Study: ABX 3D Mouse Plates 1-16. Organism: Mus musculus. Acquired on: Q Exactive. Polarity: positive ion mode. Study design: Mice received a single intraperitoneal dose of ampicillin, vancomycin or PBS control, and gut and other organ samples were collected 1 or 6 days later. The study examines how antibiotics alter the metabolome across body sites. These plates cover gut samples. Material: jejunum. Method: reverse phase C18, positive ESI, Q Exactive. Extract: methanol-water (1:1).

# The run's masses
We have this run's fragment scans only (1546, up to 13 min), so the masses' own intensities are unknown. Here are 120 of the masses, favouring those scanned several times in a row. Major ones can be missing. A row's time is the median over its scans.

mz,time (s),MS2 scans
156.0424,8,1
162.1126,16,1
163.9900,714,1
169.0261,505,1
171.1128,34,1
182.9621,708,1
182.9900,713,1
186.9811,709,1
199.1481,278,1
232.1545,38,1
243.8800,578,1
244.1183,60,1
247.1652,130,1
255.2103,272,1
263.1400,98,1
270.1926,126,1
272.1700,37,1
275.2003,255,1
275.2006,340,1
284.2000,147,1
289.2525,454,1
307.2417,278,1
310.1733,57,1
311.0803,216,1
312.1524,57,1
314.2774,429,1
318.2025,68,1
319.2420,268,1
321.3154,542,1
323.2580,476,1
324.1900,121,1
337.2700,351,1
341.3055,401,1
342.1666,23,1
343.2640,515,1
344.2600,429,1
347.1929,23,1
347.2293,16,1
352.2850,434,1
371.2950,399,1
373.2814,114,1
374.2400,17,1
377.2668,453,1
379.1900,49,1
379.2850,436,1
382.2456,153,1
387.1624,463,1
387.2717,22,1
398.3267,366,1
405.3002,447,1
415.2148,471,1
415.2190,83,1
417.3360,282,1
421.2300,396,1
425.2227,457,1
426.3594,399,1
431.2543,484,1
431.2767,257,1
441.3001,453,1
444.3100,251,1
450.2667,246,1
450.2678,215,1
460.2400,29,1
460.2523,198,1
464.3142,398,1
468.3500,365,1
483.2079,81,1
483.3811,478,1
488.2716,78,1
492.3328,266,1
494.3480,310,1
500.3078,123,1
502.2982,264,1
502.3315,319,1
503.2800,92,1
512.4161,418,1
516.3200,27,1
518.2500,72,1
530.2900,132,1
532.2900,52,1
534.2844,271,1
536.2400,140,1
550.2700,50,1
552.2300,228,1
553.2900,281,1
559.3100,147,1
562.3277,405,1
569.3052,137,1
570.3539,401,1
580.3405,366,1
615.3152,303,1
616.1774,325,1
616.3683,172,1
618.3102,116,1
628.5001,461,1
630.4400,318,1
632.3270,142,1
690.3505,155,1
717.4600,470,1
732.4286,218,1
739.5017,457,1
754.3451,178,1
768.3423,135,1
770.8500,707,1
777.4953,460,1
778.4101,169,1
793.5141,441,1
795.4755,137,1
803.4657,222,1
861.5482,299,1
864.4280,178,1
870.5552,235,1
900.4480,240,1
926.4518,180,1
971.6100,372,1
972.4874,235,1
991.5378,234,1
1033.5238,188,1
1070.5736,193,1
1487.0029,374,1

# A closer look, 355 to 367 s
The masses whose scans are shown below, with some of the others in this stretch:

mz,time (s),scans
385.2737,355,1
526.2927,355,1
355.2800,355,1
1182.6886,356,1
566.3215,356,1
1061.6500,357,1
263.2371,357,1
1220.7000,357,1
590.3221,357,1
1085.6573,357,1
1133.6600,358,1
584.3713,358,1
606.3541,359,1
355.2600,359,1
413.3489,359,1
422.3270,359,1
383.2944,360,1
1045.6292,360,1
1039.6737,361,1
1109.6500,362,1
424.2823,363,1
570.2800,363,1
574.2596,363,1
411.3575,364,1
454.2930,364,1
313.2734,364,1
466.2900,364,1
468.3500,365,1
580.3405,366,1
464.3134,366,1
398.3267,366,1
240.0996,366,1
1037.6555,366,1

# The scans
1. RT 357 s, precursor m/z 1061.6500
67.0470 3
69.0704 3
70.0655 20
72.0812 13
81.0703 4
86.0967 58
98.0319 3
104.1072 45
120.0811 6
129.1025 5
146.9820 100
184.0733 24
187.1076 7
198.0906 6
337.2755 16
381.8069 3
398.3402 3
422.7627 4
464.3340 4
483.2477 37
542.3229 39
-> Ion formula C52H100N2NaO14P2+; adduct and structure open. Estimated probability 0.90. Likely class: Glycerophospholipids.
Fragment ions: 70.0655: C4H8N+; 72.0812: C4H10N+; 86.0967: C5H12N+; 104.1072: C5H14NO+; 120.0811: C8H10N+; 146.9820: C2H5NaO4P+; 187.1076: C8H15N2O3+

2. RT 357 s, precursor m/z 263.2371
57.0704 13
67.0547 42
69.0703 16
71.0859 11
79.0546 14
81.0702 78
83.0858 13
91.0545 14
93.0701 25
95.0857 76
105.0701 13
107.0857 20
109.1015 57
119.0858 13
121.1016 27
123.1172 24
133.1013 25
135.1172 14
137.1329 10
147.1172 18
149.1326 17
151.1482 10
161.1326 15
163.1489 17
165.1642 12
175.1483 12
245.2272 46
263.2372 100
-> Ion formula C18H31O+; adduct and structure open. Estimated probability 1.00. Likely class: Fatty Acyls.
Fragment ions: 57.0704: C4H9+; 67.0547: C5H7+; 69.0703: C5H9+; 71.0859: C5H11+; 79.0546: C6H7+; 81.0702: C6H9+; 83.0858: C6H11+; 91.0545: C7H7+; 93.0701: C7H9+; 95.0857: C7H11+; 105.0701: C8H9+; 107.0857: C8H11+; 109.1015: C8H13+; 119.0858: C9H11+; 121.1016: C9H13+; 123.1172: C9H15+; 133.1013: C10H13+; 135.1172: C10H15+; 137.1329: C10H17+; 147.1172: C11H15+; 149.1326: C11H17+; 151.1482: C11H19+; 161.1326: C12H17+; 163.1489: C12H19+; 165.1642: C12H21+ loss of C6H10O; 175.1483: C13H19+ loss of C5H12O; 245.2272: C18H29+ loss of H2O; 263.2372: C18H31O+ (precursor)

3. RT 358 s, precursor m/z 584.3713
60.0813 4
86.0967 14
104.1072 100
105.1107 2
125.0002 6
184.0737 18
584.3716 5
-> Best ion formula, uncertain: C31H55NO7P+. Estimated probability 0.78. Likely class: Glycerophospholipids.
Fragment ions: 60.0813: C3H10N+; 86.0967: C5H12N+; 104.1072: C5H14NO+; 125.0002: C2H6O4P+; 184.0737: C5H15NO4P+; 584.3716: C31H55NO7P+ (precursor)

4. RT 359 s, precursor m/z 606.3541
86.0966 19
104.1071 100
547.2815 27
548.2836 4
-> A weak lead: LPC 23:5, C31H54NO7P, [M+Na]+. Estimated probability 0.53.
Fragment ions: 86.0966: C5H12N+; 104.1071: C5H14NO+; 547.2815: C28H45NaO7P+ loss of C3H9N

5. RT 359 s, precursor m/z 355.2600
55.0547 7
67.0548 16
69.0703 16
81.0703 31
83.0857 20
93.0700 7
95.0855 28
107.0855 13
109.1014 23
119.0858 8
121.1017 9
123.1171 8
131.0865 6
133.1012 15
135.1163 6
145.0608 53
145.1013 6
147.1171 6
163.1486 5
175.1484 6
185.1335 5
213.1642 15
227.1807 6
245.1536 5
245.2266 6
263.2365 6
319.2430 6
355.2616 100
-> Fragments with one fitting formula: 163.1486 C12H19+, 147.1171 C11H15+, 145.1013 C11H13+, 145.0608 C5H9N2O3+, 135.1163 C10H15+, 133.1012 C10H13+, 123.1171 C9H15+, 121.1017 C9H13+, 119.0858 C9H11+, 109.1014 C8H13+, 107.0855 C8H11+, 95.0855 C7H11+, 93.0700 C7H9+, 83.0857 C6H11+, 81.0703 C6H9+, 69.0703 C5H9+, 67.0548 C5H7+, 55.0547 C4H7+. Candidate ion formulas, none certain: C19H35N2O4+ 0.46.

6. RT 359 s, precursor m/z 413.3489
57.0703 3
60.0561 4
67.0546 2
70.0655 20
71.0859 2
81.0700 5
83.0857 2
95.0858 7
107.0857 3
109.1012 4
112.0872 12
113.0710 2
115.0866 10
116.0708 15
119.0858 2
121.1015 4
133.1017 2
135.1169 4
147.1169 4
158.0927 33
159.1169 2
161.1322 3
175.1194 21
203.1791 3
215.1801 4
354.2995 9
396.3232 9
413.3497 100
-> [M+H]+ of C16:0 N-Acyl Arginine (C22H44N4O3); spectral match. CCCCCCCCCCCCCCCC(=O)NC(CCCNC(=N)N)C(=O)O The spectrum does not place double bonds or branches.
Fragment ions: 57.0703: C4H9+; 67.0546: C5H7+; 70.0655: C4H8N+; 71.0859: C5H11+; 81.0700: C6H9+; 83.0857: C6H11+; 95.0858: C7H11+; 109.1012: C8H13+; 112.0872: C5H10N3+; 113.0710: C5H9N2O+; 115.0866: C5H11N2O+; 116.0708: C5H10NO2+; 133.1017: C10H13+; 158.0927: C6H12N3O2+; 175.1194: C6H15N4O2+; 396.3232: C22H42N3O3+ loss of NH3; 413.3497: C22H45N4O3+ (precursor)

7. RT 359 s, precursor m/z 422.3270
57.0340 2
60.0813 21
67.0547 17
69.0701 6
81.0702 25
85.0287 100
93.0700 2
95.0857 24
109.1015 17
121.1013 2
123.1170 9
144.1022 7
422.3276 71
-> Ion formula C25H44NO4+; adduct and structure open. Estimated probability 1.00. Likely class: Fatty Acyls.
Fragment ions: 60.0813: C3H10N+; 67.0547: C5H7+; 69.0701: C5H9+; 81.0702: C6H9+; 85.0287: C4H5O2+; 95.0857: C7H11+; 109.1015: C8H13+; 123.1170: C9H15+; 144.1022: C7H14NO2+; 422.3276: C25H44NO4+ (precursor)

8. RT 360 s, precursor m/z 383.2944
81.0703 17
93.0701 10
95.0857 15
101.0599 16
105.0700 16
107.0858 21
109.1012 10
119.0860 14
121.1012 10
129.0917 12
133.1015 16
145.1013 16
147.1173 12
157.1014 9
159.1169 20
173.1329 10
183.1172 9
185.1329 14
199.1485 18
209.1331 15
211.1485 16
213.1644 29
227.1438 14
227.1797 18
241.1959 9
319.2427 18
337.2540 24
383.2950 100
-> Likely formula C26H42O4 ([M+H-2H2O]+, ion C26H39O2+). Estimated probability 0.87. Likely class: Steroids and steroid derivatives.
Structure candidates for C26H42O4 [M+H-2H2O]+, most likely first: CCOC(=O)CCC(C)C1CCC2C3C(O)CC4=CC(O)CCC4(C)C3CCC12C (in silico) (15%); other (85%)
Fragment ions: 81.0703: C6H9+; 93.0701: C7H9+; 95.0857: C7H11+; 101.0599: C5H9O2+; 105.0700: C8H9+; 107.0858: C8H11+; 109.1012: C8H13+; 119.0860: C9H11+; 121.1012: C9H13+; 133.1015: C10H13+; 145.1013: C11H13+; 147.1173: C11H15+; 157.1014: C12H13+; 159.1169: C12H15+; 173.1329: C13H17+; 183.1172: C14H15+; 185.1329: C14H17+; 199.1485: C15H19+; 209.1331: C16H17+; 211.1485: C16H19+; 213.1644: C16H21+; 227.1438: C16H19O+; 227.1797: C17H23+; 241.1959: C18H25+; 319.2427: C24H31+; 337.2540: C24H33O+ loss of C2H6O; 383.2950: C26H39O2+ (precursor)

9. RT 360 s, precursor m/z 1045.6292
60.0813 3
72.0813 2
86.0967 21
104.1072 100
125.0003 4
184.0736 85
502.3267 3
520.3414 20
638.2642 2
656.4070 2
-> Fragments with one fitting formula: 104.1072 C5H14NO+, 86.0967 C5H12N+.

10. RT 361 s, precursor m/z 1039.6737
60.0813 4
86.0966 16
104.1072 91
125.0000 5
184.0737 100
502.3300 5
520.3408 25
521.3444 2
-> Best ion formula, uncertain: C52H101N2O14P2+. Estimated probability 0.80. Likely class: Glycerophospholipids.
Fragment ions: 60.0813: C3H10N+; 86.0966: C5H12N+; 104.1072: C5H14NO+; 125.0000: C2H6O4P+; 184.0737: C5H15NO4P+; 502.3300: C26H49NO6P+

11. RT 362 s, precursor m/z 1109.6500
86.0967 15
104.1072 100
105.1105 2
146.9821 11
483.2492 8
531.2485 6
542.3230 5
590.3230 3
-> Best ion formula, uncertain: C56H100N2NaO14P2+. Estimated probability 0.64.
Fragment ions: 86.0967: C5H12N+; 104.1072: C5H14NO+; 146.9821: C2H5NaO4P+

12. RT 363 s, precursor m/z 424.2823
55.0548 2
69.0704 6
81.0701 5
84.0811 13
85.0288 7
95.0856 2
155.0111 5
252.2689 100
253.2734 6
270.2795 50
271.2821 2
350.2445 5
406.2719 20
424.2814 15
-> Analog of LPE O-16:1; mass difference -14.0157, -CH2. Likely C20H42NO6P, observed as [M+H]+. Suggests one CH2 fewer (demethylated form or lower homolog). The scaffold is a hypothesis.
Fragment ions: 69.0704: C5H9+; 81.0701: C6H9+; 84.0811: C5H10N+; 95.0856: C7H11+; 155.0111: C3H8O5P+; 252.2689: C17H34N+; 270.2795: C17H36NO+; 350.2445: C17H37NO4P+ loss of C3H6O2; 406.2719: C20H41NO5P+ loss of H2O; 424.2814: C20H43NO6P+ (precursor)

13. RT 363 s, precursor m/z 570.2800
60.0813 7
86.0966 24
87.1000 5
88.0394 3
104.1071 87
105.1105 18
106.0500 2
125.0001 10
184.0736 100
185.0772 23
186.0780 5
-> A weak lead: LPS 22:6, C28H44NO9P, [M+H]+. Estimated probability 0.55.
Fragment ions: 60.0813: C3H10N+; 86.0966: C5H12N+; 104.1071: C5H14NO+; 125.0001: C2H6O4P+; 184.0736: C5H15NO4P+

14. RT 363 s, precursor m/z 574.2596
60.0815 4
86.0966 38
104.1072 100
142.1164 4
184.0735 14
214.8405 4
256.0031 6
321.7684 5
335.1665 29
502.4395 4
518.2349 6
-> Candidate ion formulas, none certain: C37H36NO5+ 0.60. Assuming C37H36NO5+: assigned ions: 518.2349 C34H32NO4+, 104.1072 C5H14NO+, 86.0966 C5H12N+.

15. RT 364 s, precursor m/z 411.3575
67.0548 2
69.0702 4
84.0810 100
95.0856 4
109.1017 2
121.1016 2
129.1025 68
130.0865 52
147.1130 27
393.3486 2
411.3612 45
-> Likely formula C24H46N2O3 ([M+H]+, ion C24H47N2O3+). Estimated probability 1.00. Likely class: Carboxylic acids and derivatives.
Fragment ions: 69.0702: C5H9+; 84.0810: C5H10N+; 95.0856: C7H11+; 130.0865: C6H12NO2+; 147.1130: C6H15N2O2+; 411.3612: C24H47N2O3+ (precursor)

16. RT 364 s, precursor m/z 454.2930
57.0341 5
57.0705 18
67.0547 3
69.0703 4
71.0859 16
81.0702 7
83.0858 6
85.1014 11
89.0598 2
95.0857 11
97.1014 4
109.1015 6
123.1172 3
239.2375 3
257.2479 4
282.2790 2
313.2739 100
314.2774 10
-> Level 3: LPE 16:0 | C21H44NO7P | [M+H]+.
Fragment ions: 57.0341: C3H5O+; 57.0705: C4H9+; 71.0859: C5H11+; 81.0702: C6H9+; 83.0858: C6H11+; 85.1014: C6H13+; 95.0857: C7H11+; 109.1015: C8H13+; 257.2479: C16H33O2+; 313.2739: C19H37O3+

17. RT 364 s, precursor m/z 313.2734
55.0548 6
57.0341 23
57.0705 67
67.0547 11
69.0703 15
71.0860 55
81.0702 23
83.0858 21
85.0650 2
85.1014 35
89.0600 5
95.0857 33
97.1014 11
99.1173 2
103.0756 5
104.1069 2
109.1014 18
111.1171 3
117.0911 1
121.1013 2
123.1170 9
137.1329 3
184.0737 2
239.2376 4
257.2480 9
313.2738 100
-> Ion formula C19H37O3+; adduct and structure open. Estimated probability 1.00. Likely class: Glycerolipids. Possibly formed in the source.
Fragment ions: 55.0548: C4H7+; 57.0341: C3H5O+; 57.0705: C4H9+; 67.0547: C5H7+; 69.0703: C5H9+; 71.0860: C5H11+; 81.0702: C6H9+; 83.0858: C6H11+; 85.1014: C6H13+; 95.0857: C7H11+; 97.1014: C7H13+; 103.0756: C5H11O2+; 109.1014: C8H13+; 111.1171: C8H15+; 123.1170: C9H15+; 137.1329: C10H17+; 239.2376: C16H31O+ loss of C3H6O2; 257.2480: C16H33O2+ loss of C3H4O; 313.2738: C19H37O3+ (precursor)

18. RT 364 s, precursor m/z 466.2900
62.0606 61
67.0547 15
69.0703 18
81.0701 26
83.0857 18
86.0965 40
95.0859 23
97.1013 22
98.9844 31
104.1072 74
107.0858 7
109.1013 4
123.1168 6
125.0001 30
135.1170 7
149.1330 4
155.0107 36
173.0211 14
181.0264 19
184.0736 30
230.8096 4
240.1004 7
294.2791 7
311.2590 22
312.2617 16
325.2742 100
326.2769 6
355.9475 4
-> Fragments with one fitting formula: 135.1170 C10H15+, 123.1168 C9H15+, 107.0858 C8H11+, 104.1072 C5H14NO+, 97.1013 C7H13+, 95.0859 C7H11+, 86.0965 C5H12N+, 83.0857 C6H11+, 81.0701 C6H9+, 69.0703 C5H9+, 67.0547 C5H7+, 62.0606 C2H8NO+.

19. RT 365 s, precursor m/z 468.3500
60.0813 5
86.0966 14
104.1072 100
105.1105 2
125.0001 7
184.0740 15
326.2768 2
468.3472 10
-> Fragments with one fitting formula: 104.1072 C5H14NO+, 86.0966 C5H12N+.

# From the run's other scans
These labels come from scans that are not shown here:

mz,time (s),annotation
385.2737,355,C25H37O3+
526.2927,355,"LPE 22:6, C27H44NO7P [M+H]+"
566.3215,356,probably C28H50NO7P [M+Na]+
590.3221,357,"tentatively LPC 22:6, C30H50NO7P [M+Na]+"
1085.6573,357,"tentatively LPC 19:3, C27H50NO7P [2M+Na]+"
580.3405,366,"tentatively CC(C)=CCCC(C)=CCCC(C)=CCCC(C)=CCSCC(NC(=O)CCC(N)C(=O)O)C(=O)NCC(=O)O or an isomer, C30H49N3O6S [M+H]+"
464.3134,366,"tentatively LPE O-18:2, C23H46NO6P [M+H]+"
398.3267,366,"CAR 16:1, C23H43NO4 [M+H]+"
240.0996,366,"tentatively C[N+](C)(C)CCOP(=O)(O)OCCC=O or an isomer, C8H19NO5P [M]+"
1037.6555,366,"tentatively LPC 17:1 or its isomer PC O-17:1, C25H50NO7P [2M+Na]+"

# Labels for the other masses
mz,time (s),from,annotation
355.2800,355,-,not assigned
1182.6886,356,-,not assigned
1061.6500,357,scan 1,C52H100N2NaO14P2+
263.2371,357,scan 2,C18H31O+
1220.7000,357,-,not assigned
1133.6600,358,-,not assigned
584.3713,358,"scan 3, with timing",probably [M+H]+ of the molecule that gives 606.3541 (tentatively LPC 23:5)
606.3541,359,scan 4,"tentatively LPC 23:5, C31H54NO7P [M+Na]+"
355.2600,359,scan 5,not assigned
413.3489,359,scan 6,"putatively C16:0 N-Acyl Arginine or an isomer, C22H44N4O3 [M+H]+"
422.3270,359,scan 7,C25H44NO4+
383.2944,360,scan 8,probably C26H42O4 [M+H-2H2O]+
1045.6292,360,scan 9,not assigned
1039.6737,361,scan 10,tentatively C52H101N2O14P2+
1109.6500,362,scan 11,tentatively C56H100N2NaO14P2+
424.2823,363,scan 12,probably C20H42NO6P [M+H]+
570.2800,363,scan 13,"tentatively LPS 22:6, C28H44NO9P [M+H]+"
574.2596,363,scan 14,not assigned
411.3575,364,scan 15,probably C24H46N2O3 [M+H]+
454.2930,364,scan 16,"LPE 16:0, C21H44NO7P [M+H]+"
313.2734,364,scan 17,C19H37O3+
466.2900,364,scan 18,not assigned
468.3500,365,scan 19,not assigned

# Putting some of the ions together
- At 359 s, 2 masses probably come from one molecule, tentatively LPC 23:5 (C31H54NO7P): 606.3541 [M+Na]+ and 584.3713 [M+H]+.